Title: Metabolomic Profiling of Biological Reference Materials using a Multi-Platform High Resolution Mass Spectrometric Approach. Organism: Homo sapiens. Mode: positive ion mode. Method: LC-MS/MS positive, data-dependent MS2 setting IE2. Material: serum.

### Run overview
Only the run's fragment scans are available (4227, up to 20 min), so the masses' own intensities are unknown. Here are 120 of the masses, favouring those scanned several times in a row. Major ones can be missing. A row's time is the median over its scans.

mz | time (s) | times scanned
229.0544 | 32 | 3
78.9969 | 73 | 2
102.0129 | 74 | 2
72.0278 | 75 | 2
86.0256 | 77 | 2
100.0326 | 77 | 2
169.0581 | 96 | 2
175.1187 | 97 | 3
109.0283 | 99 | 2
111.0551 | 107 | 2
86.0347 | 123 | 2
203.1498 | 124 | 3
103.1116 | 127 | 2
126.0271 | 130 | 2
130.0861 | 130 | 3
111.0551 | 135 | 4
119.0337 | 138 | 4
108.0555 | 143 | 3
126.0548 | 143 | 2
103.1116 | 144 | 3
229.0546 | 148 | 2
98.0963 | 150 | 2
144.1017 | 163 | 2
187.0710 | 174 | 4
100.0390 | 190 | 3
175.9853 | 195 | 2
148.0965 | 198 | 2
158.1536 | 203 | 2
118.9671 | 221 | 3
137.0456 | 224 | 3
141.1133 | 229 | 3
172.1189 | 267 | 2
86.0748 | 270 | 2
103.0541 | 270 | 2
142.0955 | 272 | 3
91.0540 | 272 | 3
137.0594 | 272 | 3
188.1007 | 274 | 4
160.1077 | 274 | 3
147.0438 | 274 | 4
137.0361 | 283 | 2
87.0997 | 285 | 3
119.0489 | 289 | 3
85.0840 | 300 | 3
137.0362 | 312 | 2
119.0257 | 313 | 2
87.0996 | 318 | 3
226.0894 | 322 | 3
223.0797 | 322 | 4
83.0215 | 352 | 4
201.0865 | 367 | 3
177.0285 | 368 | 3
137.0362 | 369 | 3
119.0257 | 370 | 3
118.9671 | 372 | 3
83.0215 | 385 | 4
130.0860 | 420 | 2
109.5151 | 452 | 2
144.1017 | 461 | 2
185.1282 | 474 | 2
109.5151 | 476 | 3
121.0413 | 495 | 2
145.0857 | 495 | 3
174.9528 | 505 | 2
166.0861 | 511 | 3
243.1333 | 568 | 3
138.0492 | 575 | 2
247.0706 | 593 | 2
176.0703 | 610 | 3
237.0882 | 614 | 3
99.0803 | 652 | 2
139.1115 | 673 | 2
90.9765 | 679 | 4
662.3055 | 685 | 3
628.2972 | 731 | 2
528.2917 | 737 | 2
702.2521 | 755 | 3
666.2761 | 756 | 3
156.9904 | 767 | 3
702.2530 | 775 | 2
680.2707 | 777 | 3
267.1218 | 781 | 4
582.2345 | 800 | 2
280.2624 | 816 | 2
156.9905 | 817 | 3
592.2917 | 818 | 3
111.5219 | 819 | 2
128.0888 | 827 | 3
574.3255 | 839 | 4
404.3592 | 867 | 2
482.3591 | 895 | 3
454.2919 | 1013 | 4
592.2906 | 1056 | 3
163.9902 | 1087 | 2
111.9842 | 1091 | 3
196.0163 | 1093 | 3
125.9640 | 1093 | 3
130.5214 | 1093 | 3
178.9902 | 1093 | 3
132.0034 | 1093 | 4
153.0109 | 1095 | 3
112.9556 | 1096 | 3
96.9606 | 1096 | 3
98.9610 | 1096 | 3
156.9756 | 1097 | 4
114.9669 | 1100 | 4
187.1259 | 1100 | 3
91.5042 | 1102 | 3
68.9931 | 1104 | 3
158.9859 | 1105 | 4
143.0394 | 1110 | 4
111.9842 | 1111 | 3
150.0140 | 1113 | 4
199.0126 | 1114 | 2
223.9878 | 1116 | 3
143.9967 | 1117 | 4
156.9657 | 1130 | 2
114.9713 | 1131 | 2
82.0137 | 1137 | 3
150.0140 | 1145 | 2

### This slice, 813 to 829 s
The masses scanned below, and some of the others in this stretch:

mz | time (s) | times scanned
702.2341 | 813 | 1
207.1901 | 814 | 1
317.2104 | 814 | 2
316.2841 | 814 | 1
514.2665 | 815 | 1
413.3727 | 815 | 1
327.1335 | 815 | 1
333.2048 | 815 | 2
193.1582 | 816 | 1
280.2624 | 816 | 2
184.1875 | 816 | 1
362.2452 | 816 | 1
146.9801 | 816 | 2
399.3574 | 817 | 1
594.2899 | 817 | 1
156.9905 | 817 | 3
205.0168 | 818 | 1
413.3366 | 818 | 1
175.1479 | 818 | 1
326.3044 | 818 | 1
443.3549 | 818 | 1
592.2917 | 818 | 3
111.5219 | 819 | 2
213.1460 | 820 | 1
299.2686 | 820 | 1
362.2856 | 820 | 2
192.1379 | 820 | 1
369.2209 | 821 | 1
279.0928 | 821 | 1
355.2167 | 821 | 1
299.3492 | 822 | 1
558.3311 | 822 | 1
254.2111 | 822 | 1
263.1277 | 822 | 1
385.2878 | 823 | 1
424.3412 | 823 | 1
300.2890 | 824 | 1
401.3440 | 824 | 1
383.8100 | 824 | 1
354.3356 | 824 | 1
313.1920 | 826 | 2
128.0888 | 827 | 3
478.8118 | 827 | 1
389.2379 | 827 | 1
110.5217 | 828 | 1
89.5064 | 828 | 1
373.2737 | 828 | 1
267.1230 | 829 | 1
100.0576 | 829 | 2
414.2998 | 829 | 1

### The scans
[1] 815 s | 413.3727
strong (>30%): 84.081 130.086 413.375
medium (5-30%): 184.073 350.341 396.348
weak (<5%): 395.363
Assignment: Tentatively Lys-C18:0, CCCCCCCCCCCCCCCCCC(=O)NC(CCCCN)C(=O)O or a related isomer (C24H48N2O3, [M+H]+). Class: Carboxylic acids and derivatives.
Peaks:
- m/z 413.375 precursor
- m/z 396.348 C24H46NO3+ (NH3 lost)
- m/z 395.363 C24H47N2O2+ (H2O lost)
- m/z 350.341 C23H44NO+ (CH5NO2 lost)
- m/z 130.086 C6H12NO2+
- m/z 84.081 C5H10N+
Ranked candidates for C24H48N2O3 [M+H]+:
- Lys-C18:0, CCCCCCCCCCCCCCCCCC(=O)NC(CCCCN)C(=O)O: 0.29
- 2-amino-6-(octadecanoylamino)hexanoic acid, CCCCCCCCCCCCCCCCCC(=O)NCCCCC(N)C(=O)O: 0.07
- other: 0.64

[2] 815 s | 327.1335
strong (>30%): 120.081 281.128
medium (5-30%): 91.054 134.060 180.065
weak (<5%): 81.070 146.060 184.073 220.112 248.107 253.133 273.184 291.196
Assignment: Tentatively (2-(hydroxyimino)-3-phenylpropanoyl)-phenylalanine, O=C(NC(Cc1ccccc1)C(=O)O)C(Cc1ccccc1)=NO (C18H18N2O4, [M+H]+). Class: Carboxylic acids and derivatives.
Peaks:
- m/z 281.128 C17H17N2O2+ (CH2O2 lost)
- m/z 180.065 C9H10NO3+ (C9H9NO lost)
- m/z 134.060 C8H8NO+ (C10H11NO3 lost)
- m/z 120.081 C8H10N+
- m/z 91.054 C7H7+
Ranked candidates for C18H18N2O4 [M+H]+:
- (2-(hydroxyimino)-3-phenylpropanoyl)-phenylalanine, O=C(NC(Cc1ccccc1)C(=O)O)C(Cc1ccccc1)=NO: 0.65
- other: 0.35

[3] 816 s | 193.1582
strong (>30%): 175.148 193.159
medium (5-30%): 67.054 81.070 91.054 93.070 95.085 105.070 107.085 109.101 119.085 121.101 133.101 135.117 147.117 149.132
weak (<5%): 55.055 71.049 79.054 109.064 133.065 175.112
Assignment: The ion is C13H21O+.
Peaks:
- m/z 193.159 precursor
- m/z 175.148 C13H19+ (H2O lost)
- m/z 149.132 C11H17+ (C2H4O lost)
- m/z 147.117 C11H15+ (C2H6O lost)
- m/z 135.117 C10H15+ (C3H6O lost)
- m/z 133.101 C10H13+ (C3H8O lost)
- m/z 121.101 C9H13+ (C4H8O lost)
- m/z 119.085 C9H11+ (C4H10O lost)
- m/z 109.101 C8H13+ (C5H8O lost)
- m/z 109.064 C7H9O+ (C6H12 lost)
- m/z 107.085 C8H11+ (C5H10O lost)
- m/z 105.070 C8H9+ (C5H12O lost)
- m/z 95.085 C7H11+ (C6H10O lost)
- m/z 93.070 C7H9+ (C6H12O lost)
- m/z 91.054 C7H7+ (C6H14O lost)
- m/z 81.070 C6H9+ (C7H12O lost)
- m/z 79.054 C6H7+ (C7H14O lost)
- m/z 71.049 C4H7O+ (C9H14 lost)
- m/z 67.054 C5H7+ (C8H14O lost)
- m/z 55.055 C4H7+ (C9H14O lost)

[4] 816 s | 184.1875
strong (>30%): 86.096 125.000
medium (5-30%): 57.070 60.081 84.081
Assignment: No confident match or formula.

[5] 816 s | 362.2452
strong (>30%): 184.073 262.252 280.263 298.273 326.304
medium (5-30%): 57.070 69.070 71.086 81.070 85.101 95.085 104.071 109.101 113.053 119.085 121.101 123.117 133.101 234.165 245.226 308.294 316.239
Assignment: Low-mass fragments fit 133.101 C10H13+, 123.117 C9H15+, 121.101 C9H13+, 119.085 C9H11+, 109.101 C8H13+, 104.071 C4H10NO2+, 95.085 C7H11+, 85.101 C6H13+, 81.070 C6H9+, 71.086 C5H11+, 69.070 C5H9+, 57.070 C4H9+.

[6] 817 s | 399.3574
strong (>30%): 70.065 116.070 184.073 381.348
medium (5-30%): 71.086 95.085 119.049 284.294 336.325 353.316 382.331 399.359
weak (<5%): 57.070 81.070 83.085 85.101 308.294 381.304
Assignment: Losses from the precursor: H2O to 381.348. Low-mass fragments fit 116.070 C5H10NO2+, 95.085 C7H11+, 71.086 C5H11+, 70.065 C4H8N+.

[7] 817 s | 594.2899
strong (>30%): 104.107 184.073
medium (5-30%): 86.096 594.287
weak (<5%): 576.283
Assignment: Low-mass fragments fit 104.107 C5H14NO+, 86.096 C5H12N+.

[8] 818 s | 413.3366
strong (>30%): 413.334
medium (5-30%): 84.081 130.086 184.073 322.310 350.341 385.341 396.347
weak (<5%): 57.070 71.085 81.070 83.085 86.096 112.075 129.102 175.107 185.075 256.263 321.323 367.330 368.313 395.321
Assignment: Losses from the precursor: CO to 385.341. Low-mass fragments fit 130.086 C6H12NO2+, 129.102 C6H13N2O+, 86.096 C5H12N+, 84.081 C5H10N+, 83.085 C6H11+, 81.070 C6H9+, 71.085 C5H11+, 57.070 C4H9+.

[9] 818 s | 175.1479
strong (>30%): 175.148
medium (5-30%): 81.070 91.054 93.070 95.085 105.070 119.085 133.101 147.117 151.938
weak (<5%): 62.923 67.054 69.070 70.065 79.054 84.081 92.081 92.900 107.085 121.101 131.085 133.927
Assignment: The ion is C13H19+.
Peaks:
- m/z 175.148 precursor
- m/z 147.117 C11H15+ (C2H4 lost)
- m/z 133.101 C10H13+ (C3H6 lost)
- m/z 131.085 C10H11+ (C3H8 lost)
- m/z 121.101 C9H13+ (C4H6 lost)
- m/z 119.085 C9H11+ (C4H8 lost)
- m/z 107.085 C8H11+ (C5H8 lost)
- m/z 105.070 C8H9+ (C5H10 lost)
- m/z 95.085 C7H11+ (C6H8 lost)
- m/z 93.070 C7H9+ (C6H10 lost)
- m/z 91.054 C7H7+ (C6H12 lost)
- m/z 81.070 C6H9+ (C7H10 lost)
- m/z 79.054 C6H7+ (C7H12 lost)
- m/z 69.070 C5H9+ (C8H10 lost)
- m/z 67.054 C5H7+ (C8H12 lost)

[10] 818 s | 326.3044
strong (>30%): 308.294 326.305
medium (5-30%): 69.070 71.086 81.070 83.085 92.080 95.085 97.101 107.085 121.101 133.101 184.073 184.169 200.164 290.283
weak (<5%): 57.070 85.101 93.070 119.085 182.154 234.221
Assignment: The ion is C20H40NO2+.
Peaks:
- m/z 326.305 precursor
- m/z 308.294 C20H38NO+ (H2O lost)
- m/z 290.283 C20H36N+ (2 H2O lost)
- m/z 200.164 C11H22NO2+ (C9H18 lost)
- m/z 184.169 C11H22NO+ (C9H18O lost)
- m/z 182.154 C11H20NO+ (C9H20O lost)
- m/z 133.101 C10H13+
- m/z 121.101 C9H13+
- m/z 119.085 C9H11+
- m/z 107.085 C8H11+
- m/z 97.101 C7H13+
- m/z 95.085 C7H11+
- m/z 93.070 C7H9+
- m/z 85.101 C6H13+
- m/z 83.085 C6H11+
- m/z 81.070 C6H9+
- m/z 71.086 C5H11+
- m/z 69.070 C5H9+
- m/z 57.070 C4H9+

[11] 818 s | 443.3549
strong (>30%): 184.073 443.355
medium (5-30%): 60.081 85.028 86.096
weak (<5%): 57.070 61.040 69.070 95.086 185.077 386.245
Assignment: Low-mass fragments fit 86.096 C5H12N+, 85.028 C4H5O2+, 60.081 C3H10N+.

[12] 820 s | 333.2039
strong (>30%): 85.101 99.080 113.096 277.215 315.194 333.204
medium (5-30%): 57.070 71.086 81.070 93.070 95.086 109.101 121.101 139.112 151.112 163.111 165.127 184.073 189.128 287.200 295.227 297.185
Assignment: Losses from the precursor: H2O to 315.194, CH2O2 to 287.200. Low-mass fragments fit 165.127 C11H17O+, 151.112 C10H15O+, 139.112 C9H15O+, 121.101 C9H13+, 113.096 C7H13O+, 109.101 C8H13+, 99.080 C6H11O+, 95.086 C7H11+, 93.070 C7H9+, 85.101 C6H13+, 81.070 C6H9+, 71.086 C5H11+, 57.070 C4H9+.

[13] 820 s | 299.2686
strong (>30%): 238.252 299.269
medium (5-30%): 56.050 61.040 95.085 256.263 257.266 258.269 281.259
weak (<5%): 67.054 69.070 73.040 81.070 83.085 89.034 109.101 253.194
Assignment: The ion is C17H35N2O2+.
Peaks:
- m/z 299.269 precursor
- m/z 281.259 C17H33N2O+ (H2O lost)
- m/z 256.263 C16H34NO+ (HNCO lost)
- m/z 238.252 C16H32N+ (CH3NO2 lost)
- m/z 109.101 C8H13+ (C9H22N2O2 lost)
- m/z 95.085 C7H11+
- m/z 83.085 C6H11+
- m/z 81.070 C6H9+
- m/z 56.050 C3H6N+

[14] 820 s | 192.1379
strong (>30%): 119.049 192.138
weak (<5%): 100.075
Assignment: The ion is C12H18NO+. Class: Benzene and substituted derivatives.
Peaks:
- m/z 192.138 precursor
- m/z 119.049 C8H7O+ (C4H11N lost)
- m/z 100.075 C5H10NO+ (C7H8 lost)

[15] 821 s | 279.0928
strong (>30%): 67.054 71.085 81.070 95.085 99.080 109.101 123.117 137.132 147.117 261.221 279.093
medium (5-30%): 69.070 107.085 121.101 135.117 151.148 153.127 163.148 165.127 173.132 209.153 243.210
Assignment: The ion is C18H16OP+.

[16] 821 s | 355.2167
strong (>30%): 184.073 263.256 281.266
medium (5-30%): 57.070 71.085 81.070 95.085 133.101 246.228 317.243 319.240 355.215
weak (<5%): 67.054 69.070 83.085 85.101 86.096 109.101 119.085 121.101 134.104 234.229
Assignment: Low-mass fragments fit 133.101 C10H13+, 95.085 C7H11+, 81.070 C6H9+, 71.085 C5H11+, 57.070 C4H9+.

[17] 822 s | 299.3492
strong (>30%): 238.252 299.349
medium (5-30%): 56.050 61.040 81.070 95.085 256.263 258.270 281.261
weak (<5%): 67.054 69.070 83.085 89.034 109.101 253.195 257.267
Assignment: Low-mass fragments fit 95.085 C7H11+, 83.085 C6H11+, 81.070 C6H9+, 56.050 C3H6N+.

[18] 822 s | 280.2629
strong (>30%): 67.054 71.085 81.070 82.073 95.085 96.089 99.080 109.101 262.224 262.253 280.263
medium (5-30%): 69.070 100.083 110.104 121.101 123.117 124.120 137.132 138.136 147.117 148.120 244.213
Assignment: The ion is C18H34NO+.
Peaks:
- m/z 280.263 precursor
- m/z 262.253 C18H32N+ (H2O lost)
- m/z 147.117 C11H15+
- m/z 137.132 C10H17+ (C8H17NO lost)
- m/z 123.117 C9H15+ (C9H19NO lost)
- m/z 121.101 C9H13+ (C9H21NO lost)
- m/z 109.101 C8H13+ (C10H21NO lost)
- m/z 99.080 C6H11O+ (C12H23N lost)
- m/z 95.085 C7H11+ (C11H23NO lost)
- m/z 81.070 C6H9+ (C12H25NO lost)
- m/z 71.085 C5H11+
- m/z 69.070 C5H9+
- m/z 67.054 C5H7+

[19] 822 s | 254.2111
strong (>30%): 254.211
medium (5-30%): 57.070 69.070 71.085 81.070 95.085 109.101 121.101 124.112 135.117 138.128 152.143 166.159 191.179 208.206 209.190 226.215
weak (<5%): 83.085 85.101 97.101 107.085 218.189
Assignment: The ion is C15H28NO2+.
Peaks:
- m/z 254.211 precursor
- m/z 226.215 C14H28NO+ (CO lost)
- m/z 218.189 C15H24N+ (2 H2O lost)
- m/z 209.190 C14H25O+ (CH3NO lost)
- m/z 208.206 C14H26N+ (CH2O2 lost)
- m/z 191.179 C14H23+ (CH5NO2 lost)
- m/z 166.159 C11H20N+ (C4H8O2 lost)
- m/z 152.143 C10H18N+ (C5H10O2 lost)
- m/z 138.128 C9H16N+ (C6H12O2 lost)
- m/z 135.117 C10H15+ (C5H13NO2 lost)
- m/z 124.112 C8H14N+ (C7H14O2 lost)
- m/z 121.101 C9H13+ (C6H15NO2 lost)
- m/z 109.101 C8H13+ (C7H15NO2 lost)
- m/z 107.085 C8H11+ (C7H17NO2 lost)
- m/z 97.101 C7H13+ (C8H15NO2 lost)
- m/z 95.085 C7H11+ (C8H17NO2 lost)
- m/z 85.101 C6H13+ (C9H15NO2 lost)
- m/z 83.085 C6H11+ (C9H17NO2 lost)
- m/z 81.070 C6H9+ (C9H19NO2 lost)
- m/z 71.085 C5H11+ (C10H17NO2 lost)
- m/z 69.070 C5H9+ (C10H19NO2 lost)
- m/z 57.070 C4H9+ (C11H19NO2 lost)

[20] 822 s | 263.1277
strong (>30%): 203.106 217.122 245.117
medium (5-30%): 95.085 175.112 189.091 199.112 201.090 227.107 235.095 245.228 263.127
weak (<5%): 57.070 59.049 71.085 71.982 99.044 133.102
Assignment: C15H19O4+; most likely C15H18O4 as [M+H]+. No structure assigned.
Peaks:
- m/z 263.127 precursor
- m/z 245.117 C15H17O3+ (H2O lost)
- m/z 227.107 C15H15O2+ (2 H2O lost)
- m/z 217.122 C14H17O2+ (CH2O2 lost)
- m/z 203.106 C13H15O2+ (C2H4O2 lost)
- m/z 201.090 C13H13O2+ (C2H6O2 lost)
- m/z 199.112 C14H15O+ (CH2O2 + H2O lost)
- m/z 189.091 C12H13O2+ (C3H6O2 lost)
- m/z 175.112 C12H15O+ (C3H4O3 lost)
- m/z 133.102 C10H13+ (C5H6O4 lost)
- m/z 99.044 C5H7O2+ (C10H12O2 lost)
- m/z 95.085 C7H11+ (C8H8O4 lost)
Ranked candidates for C15H18O4 [M+H]+:
- CC(=CCC1=CC(=O)C(C)=C(C)C1=O)CCC(=O)O: 0.09
- Cc1c(O)cc(C=CC2(C)CCC(=O)O2)c(O)c1C: 0.08
- other: 0.83

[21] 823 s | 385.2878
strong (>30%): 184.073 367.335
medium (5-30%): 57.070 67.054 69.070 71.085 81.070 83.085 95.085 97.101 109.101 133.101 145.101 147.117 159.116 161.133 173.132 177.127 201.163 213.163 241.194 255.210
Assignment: Low-mass fragments fit 173.132 C13H17+, 161.133 C12H17+, 159.116 C12H15+, 147.117 C11H15+, 145.101 C11H13+, 133.101 C10H13+, 109.101 C8H13+, 97.101 C7H13+, 95.085 C7H11+, 83.085 C6H11+, 81.070 C6H9+, 71.085 C5H11+, 69.070 C5H9+, 67.054 C5H7+, 57.070 C4H9+.

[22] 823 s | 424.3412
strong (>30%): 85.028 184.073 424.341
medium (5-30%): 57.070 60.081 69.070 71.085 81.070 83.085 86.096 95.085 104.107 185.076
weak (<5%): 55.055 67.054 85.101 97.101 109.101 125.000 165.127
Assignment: Low-mass fragments fit 104.107 C5H14NO+, 95.085 C7H11+, 86.096 C5H12N+, 85.028 C4H5O2+, 83.085 C6H11+, 81.070 C6H9+, 71.085 C5H11+, 69.070 C5H9+, 60.081 C3H10N+, 57.070 C4H9+.

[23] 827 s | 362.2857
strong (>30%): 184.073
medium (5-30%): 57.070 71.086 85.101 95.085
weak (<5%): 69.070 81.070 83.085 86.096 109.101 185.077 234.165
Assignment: Low-mass fragments fit 95.085 C7H11+, 85.101 C6H13+, 71.086 C5H11+, 57.070 C4H9+.

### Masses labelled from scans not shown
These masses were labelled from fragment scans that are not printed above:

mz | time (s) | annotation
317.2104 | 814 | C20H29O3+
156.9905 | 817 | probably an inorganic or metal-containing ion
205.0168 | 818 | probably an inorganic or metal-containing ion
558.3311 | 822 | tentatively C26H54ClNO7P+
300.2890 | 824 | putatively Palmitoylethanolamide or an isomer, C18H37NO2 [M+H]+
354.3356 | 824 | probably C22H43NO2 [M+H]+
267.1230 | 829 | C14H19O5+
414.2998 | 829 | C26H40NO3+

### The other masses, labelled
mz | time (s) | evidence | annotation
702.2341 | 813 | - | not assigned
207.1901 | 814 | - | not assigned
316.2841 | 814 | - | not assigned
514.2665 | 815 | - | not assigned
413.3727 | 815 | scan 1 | tentatively Lys-C18:0 or an isomer, C24H48N2O3 [M+H]+
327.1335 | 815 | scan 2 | tentatively (2-(hydroxyimino)-3-phenylpropanoyl)-phenylalanine, C18H18N2O4 [M+H]+
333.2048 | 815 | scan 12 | not assigned
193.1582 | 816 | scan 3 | C13H21O+
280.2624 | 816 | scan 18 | C18H34NO+
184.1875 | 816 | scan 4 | not assigned
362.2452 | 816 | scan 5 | not assigned
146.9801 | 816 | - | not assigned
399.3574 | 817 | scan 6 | not assigned
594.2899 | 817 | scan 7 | not assigned
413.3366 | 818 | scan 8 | not assigned
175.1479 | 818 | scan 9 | C13H19+
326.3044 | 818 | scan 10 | C20H40NO2+
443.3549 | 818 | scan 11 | not assigned
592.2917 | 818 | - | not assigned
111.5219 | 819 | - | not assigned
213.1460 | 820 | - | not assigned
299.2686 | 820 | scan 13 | C17H35N2O2+
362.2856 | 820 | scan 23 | not assigned
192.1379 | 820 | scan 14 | C12H18NO+
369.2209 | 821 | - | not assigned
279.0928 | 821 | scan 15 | probably C18H16OP+
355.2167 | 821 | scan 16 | not assigned
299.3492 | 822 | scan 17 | not assigned
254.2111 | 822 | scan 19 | C15H28NO2+
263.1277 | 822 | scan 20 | probably C15H18O4 [M+H]+
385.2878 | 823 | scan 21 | not assigned
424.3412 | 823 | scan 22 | not assigned
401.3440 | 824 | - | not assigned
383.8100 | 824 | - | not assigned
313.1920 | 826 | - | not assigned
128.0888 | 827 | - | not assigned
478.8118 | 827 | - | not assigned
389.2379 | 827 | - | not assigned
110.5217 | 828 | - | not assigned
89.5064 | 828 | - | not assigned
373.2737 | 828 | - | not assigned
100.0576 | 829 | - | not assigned